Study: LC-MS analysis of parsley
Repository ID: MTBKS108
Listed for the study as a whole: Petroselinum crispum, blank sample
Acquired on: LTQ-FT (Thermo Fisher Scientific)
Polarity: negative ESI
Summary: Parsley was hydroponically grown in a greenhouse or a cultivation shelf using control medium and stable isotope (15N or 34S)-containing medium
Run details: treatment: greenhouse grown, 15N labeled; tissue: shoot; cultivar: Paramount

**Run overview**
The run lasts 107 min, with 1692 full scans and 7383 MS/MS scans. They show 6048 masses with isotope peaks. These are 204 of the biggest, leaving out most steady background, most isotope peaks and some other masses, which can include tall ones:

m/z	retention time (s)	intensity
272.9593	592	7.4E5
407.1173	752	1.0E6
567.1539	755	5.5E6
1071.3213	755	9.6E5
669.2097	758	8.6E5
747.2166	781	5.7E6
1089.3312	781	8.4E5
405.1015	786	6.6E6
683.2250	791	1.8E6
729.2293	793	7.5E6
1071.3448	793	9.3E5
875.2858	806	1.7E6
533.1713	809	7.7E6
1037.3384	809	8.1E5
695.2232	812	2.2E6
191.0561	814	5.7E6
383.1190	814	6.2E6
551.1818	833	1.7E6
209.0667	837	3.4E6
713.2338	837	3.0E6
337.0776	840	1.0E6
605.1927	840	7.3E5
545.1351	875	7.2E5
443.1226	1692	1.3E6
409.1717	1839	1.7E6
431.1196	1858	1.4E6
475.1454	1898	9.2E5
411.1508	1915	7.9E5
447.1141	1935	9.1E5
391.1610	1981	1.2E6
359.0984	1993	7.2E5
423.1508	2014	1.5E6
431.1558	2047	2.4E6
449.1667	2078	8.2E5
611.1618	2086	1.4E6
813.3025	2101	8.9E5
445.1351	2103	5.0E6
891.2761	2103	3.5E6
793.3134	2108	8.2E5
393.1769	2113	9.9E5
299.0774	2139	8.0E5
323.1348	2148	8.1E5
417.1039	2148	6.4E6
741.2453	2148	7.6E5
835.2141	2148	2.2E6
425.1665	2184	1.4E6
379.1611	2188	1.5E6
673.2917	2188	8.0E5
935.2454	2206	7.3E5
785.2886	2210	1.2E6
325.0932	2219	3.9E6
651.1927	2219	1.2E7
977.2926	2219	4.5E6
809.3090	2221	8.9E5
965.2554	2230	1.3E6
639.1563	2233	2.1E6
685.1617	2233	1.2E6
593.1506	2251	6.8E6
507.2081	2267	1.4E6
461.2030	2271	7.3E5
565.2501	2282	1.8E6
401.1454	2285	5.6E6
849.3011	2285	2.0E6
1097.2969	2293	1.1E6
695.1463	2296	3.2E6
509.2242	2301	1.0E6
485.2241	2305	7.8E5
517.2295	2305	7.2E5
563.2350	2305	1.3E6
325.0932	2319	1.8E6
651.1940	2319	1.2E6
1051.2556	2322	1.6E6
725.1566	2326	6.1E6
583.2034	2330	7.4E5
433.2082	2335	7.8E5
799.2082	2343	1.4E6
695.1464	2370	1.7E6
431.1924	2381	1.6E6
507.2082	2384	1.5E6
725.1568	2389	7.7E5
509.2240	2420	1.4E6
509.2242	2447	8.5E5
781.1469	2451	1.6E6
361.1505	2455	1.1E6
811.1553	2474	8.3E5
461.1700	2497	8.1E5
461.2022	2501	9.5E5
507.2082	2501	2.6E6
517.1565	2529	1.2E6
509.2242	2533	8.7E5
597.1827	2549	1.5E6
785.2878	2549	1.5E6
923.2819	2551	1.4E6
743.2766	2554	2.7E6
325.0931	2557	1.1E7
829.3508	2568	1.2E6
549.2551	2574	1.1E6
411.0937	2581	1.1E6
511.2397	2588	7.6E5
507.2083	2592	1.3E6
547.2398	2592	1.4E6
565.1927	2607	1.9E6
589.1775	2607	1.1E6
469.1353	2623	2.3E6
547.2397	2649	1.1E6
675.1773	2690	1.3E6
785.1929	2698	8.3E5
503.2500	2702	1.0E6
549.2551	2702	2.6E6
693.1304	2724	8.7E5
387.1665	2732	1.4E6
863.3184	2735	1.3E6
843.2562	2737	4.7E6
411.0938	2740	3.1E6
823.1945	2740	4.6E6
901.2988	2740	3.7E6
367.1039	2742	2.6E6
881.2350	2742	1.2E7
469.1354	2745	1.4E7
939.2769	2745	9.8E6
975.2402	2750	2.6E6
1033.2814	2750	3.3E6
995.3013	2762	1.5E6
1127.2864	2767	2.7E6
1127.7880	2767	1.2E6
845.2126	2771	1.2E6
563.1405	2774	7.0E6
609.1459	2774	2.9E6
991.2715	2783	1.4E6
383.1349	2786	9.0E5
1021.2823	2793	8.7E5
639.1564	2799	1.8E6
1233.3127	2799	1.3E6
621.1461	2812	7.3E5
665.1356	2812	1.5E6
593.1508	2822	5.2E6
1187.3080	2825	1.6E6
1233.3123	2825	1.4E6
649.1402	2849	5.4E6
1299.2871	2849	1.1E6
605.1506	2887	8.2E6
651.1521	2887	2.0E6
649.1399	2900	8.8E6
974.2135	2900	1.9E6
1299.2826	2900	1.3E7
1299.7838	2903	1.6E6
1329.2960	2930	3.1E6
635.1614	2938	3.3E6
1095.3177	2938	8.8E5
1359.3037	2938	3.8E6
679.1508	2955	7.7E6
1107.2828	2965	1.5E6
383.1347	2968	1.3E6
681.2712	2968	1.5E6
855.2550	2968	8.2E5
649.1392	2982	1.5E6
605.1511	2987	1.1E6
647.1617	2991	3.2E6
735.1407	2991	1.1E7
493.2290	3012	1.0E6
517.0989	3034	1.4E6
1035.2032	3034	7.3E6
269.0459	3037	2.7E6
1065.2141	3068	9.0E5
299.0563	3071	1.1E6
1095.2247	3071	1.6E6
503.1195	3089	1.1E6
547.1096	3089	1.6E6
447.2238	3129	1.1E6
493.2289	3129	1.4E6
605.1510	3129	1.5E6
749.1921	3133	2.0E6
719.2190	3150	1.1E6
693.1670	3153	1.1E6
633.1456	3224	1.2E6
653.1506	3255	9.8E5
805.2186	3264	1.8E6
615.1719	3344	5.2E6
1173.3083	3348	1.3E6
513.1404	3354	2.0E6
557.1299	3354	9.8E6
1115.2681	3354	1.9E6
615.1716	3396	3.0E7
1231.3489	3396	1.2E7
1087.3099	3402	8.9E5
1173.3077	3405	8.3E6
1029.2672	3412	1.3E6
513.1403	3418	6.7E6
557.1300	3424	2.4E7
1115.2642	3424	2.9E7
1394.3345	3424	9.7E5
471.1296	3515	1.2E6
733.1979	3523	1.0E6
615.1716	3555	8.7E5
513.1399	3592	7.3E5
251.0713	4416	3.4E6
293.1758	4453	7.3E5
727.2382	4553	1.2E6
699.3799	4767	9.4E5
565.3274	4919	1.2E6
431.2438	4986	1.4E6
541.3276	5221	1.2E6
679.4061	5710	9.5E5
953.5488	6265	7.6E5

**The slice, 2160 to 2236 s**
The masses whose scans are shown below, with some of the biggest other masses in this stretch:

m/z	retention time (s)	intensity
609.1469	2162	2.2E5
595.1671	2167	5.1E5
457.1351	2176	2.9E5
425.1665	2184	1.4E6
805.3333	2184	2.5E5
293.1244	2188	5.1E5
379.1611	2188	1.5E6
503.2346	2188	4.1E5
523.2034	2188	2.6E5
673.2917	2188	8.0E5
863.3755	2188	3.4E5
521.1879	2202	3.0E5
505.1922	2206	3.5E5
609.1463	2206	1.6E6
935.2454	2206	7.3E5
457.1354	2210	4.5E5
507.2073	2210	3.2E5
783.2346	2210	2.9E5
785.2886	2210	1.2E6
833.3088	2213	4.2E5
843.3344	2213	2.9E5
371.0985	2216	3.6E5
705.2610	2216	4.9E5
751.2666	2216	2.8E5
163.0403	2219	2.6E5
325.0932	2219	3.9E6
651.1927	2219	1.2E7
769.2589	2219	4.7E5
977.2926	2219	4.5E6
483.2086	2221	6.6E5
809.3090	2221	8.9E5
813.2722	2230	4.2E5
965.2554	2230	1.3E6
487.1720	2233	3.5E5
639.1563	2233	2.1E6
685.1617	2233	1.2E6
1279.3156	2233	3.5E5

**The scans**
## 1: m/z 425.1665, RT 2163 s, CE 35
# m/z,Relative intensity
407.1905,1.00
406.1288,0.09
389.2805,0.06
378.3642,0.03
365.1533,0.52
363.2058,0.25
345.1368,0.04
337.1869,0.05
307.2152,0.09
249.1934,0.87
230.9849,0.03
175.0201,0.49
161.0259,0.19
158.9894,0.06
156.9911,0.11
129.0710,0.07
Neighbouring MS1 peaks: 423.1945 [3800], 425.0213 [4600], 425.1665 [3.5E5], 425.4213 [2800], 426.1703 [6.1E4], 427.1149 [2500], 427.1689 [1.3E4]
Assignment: Best ion formula, uncertain: C17H29O12-. A better scan would help confirm this. Much of the strong signal is not assigned to this ion.

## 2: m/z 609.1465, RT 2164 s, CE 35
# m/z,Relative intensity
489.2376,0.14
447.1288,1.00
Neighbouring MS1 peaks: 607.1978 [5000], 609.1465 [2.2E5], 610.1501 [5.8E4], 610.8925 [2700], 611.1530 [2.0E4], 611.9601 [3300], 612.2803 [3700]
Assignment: The ion is C27H29O16-.
Annotated peaks:
447.1288: C22H23O10-

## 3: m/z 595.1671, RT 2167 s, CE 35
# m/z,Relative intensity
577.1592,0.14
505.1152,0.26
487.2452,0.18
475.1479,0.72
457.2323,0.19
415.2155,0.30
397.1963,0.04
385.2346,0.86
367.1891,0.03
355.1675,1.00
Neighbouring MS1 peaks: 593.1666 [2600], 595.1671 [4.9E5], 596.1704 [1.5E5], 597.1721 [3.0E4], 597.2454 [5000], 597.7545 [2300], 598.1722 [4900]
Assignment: Best ion formula, uncertain: C27H31O15-. A better scan would help confirm this.

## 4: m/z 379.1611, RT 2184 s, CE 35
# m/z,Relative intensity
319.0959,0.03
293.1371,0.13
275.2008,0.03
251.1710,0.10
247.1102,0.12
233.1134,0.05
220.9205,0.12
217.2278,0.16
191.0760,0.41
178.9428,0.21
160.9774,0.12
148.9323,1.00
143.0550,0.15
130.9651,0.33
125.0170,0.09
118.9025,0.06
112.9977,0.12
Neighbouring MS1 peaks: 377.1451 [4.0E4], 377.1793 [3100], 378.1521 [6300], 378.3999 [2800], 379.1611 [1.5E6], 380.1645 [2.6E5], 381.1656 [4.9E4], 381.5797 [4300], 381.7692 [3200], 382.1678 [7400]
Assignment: Best ion formula, uncertain: C16H27O10-. This ion alone may not settle the call. Much of the strong signal is not assigned to this ion.

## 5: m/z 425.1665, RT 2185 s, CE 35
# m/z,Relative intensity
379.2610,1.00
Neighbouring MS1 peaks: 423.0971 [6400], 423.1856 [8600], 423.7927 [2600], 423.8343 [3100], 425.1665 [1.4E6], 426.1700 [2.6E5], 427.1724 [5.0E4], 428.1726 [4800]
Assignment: Best ion formula, uncertain: C17H29O12-. A better scan would help confirm this. Much of the strong signal is not assigned to this ion.

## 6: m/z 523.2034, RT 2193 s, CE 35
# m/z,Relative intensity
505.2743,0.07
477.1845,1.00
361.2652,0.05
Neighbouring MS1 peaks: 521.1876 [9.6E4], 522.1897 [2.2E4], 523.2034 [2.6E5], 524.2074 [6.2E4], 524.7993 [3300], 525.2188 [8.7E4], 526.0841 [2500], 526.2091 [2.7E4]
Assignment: Formula candidates: C35H27N2O3-, score 0.12.

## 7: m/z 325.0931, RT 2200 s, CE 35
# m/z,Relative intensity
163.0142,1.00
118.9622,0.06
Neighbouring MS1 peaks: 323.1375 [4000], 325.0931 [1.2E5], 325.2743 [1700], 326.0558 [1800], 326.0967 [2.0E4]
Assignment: Best ion formula, uncertain: C15H17O8-. A better scan would help confirm this. Much of the strong signal is not assigned to this ion.

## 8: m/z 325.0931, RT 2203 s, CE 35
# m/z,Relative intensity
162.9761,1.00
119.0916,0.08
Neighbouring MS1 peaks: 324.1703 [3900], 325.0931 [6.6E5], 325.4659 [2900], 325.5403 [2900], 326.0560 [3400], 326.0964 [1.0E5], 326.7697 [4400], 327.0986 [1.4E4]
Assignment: Best ion formula, uncertain: C15H17O8-. A better scan would help confirm this. Much of the strong signal is not assigned to this ion.

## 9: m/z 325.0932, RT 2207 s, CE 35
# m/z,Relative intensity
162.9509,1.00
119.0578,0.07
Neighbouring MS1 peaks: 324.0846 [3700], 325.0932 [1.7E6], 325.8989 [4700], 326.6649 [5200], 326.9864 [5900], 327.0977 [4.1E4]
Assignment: The ion is C15H17O8-. Possibly formed in the source. Much of the strong signal is not assigned to this ion.

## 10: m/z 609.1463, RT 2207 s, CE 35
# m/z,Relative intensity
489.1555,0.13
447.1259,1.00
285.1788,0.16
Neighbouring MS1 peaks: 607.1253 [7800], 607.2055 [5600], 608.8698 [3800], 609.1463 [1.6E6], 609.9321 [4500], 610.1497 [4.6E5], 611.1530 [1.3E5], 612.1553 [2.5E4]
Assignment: The ion is C27H29O16-. A better scan would help confirm this.

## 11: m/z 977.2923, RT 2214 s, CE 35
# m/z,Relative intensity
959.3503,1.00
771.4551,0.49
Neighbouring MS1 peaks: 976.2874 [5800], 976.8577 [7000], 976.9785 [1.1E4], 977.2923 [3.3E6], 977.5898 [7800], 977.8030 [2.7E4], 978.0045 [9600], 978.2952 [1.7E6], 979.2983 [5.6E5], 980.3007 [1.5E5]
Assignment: Best ion formula, uncertain: C45H53O24-. A better scan would help confirm this. Much of the strong signal is not assigned to this ion.

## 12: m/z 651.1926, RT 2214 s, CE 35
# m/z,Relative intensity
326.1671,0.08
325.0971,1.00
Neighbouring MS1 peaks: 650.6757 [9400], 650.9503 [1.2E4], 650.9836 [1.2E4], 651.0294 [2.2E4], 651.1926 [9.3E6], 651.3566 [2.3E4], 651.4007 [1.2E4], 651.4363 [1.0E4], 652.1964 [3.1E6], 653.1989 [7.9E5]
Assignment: This mass peaks at the same time as that of scan 7, and the two masses fit one molecule, C15H18O8, as [M-H]- there and [2M-H]- here. The ion is then C30H35O16-.

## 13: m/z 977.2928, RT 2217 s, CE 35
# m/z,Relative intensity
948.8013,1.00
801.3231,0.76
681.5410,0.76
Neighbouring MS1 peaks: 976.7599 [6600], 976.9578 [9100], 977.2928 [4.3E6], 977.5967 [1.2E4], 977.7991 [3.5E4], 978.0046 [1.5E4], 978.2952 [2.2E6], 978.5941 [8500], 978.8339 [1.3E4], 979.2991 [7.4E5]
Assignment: Best ion formula, uncertain: C45H53O24-. A better scan would help confirm this. Much of the strong signal is not assigned to this ion.

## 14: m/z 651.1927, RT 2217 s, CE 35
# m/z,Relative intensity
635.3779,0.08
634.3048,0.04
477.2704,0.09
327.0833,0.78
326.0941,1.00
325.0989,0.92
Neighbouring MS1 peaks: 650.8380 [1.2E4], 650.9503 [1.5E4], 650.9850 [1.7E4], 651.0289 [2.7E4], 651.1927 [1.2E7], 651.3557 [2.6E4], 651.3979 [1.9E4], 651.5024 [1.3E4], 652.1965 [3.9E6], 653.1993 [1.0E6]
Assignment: This mass peaks at the same time as that of scan 7, and the two masses fit one molecule, C15H18O8, as [M-H]- there and [2M-H]- here. That would make the ion C30H35O16-.

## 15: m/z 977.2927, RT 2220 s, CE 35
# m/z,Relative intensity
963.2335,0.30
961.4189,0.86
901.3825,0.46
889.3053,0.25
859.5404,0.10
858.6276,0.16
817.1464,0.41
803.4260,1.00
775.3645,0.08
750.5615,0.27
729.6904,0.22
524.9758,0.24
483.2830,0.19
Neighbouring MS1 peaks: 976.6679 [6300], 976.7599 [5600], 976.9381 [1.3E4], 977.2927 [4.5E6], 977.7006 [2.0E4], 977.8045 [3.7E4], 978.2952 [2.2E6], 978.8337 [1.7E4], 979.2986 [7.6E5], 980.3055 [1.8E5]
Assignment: Best ion formula, uncertain: C45H53O24-. A better scan would help confirm this. Much of the strong signal is not assigned to this ion.

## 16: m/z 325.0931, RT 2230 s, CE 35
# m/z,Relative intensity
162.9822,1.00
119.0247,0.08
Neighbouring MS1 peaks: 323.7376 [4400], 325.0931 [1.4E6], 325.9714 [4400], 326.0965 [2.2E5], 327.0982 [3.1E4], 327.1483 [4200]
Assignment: Best ion formula, uncertain: C15H17O8-. A better scan would help confirm this. Much of the strong signal is not assigned to this ion.

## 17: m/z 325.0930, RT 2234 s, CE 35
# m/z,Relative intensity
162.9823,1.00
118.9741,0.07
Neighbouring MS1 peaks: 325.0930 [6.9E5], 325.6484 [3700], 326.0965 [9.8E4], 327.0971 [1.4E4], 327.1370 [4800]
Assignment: Best ion formula, uncertain: C15H17O8-. A better scan would help confirm this. Much of the strong signal is not assigned to this ion.

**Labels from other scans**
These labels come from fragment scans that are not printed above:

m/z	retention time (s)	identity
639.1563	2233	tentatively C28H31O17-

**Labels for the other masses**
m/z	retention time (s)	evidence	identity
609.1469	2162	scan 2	C27H29O16-
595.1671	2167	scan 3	tentatively C27H31O15-
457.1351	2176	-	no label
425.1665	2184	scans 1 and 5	tentatively C17H29O12- (the spectrum may be mixed)
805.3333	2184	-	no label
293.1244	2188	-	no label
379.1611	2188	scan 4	tentatively C16H27O10- (the spectrum may be mixed)
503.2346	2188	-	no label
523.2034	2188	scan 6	no label
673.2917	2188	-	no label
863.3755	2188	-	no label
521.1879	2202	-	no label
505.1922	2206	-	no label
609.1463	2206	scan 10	probably C27H29O16-
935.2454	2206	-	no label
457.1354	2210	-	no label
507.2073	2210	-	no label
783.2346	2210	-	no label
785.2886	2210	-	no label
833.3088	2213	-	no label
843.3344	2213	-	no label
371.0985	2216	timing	probably [M+HCOO]- of the molecule that gives 325.0932 (tentatively C15H18O8)
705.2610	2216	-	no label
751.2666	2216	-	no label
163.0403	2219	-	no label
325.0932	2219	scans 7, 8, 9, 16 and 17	tentatively C15H17O8- (the spectrum may be mixed), which with 371.0985 and 651.1927 fits [M-H]- of C15H18O8
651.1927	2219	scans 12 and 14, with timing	probably [2M-H]- of the molecule that gives 325.0932 (tentatively C15H18O8)
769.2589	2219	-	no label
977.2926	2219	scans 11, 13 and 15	tentatively C45H53O24- (the spectrum may be mixed)
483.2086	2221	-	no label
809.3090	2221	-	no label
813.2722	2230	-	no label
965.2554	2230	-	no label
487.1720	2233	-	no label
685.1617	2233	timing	probably [M+HCOO]- of the molecule that gives 639.1563 (tentatively C28H32O17)
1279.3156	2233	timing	probably [2M-H]- of the molecule that gives 639.1563 (tentatively C28H32O17)

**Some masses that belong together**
- At 2219 s, 3 masses probably come from one molecule, C15H18O8: 325.0932 [M-H]-, 371.0985 [M+HCOO]- and 651.1927 [2M-H]-.
- At 2233 s, 3 masses probably come from one molecule, C28H32O17: 639.1563 [M-H]-, 685.1617 [M+HCOO]- and 1279.3156 [2M-H]-.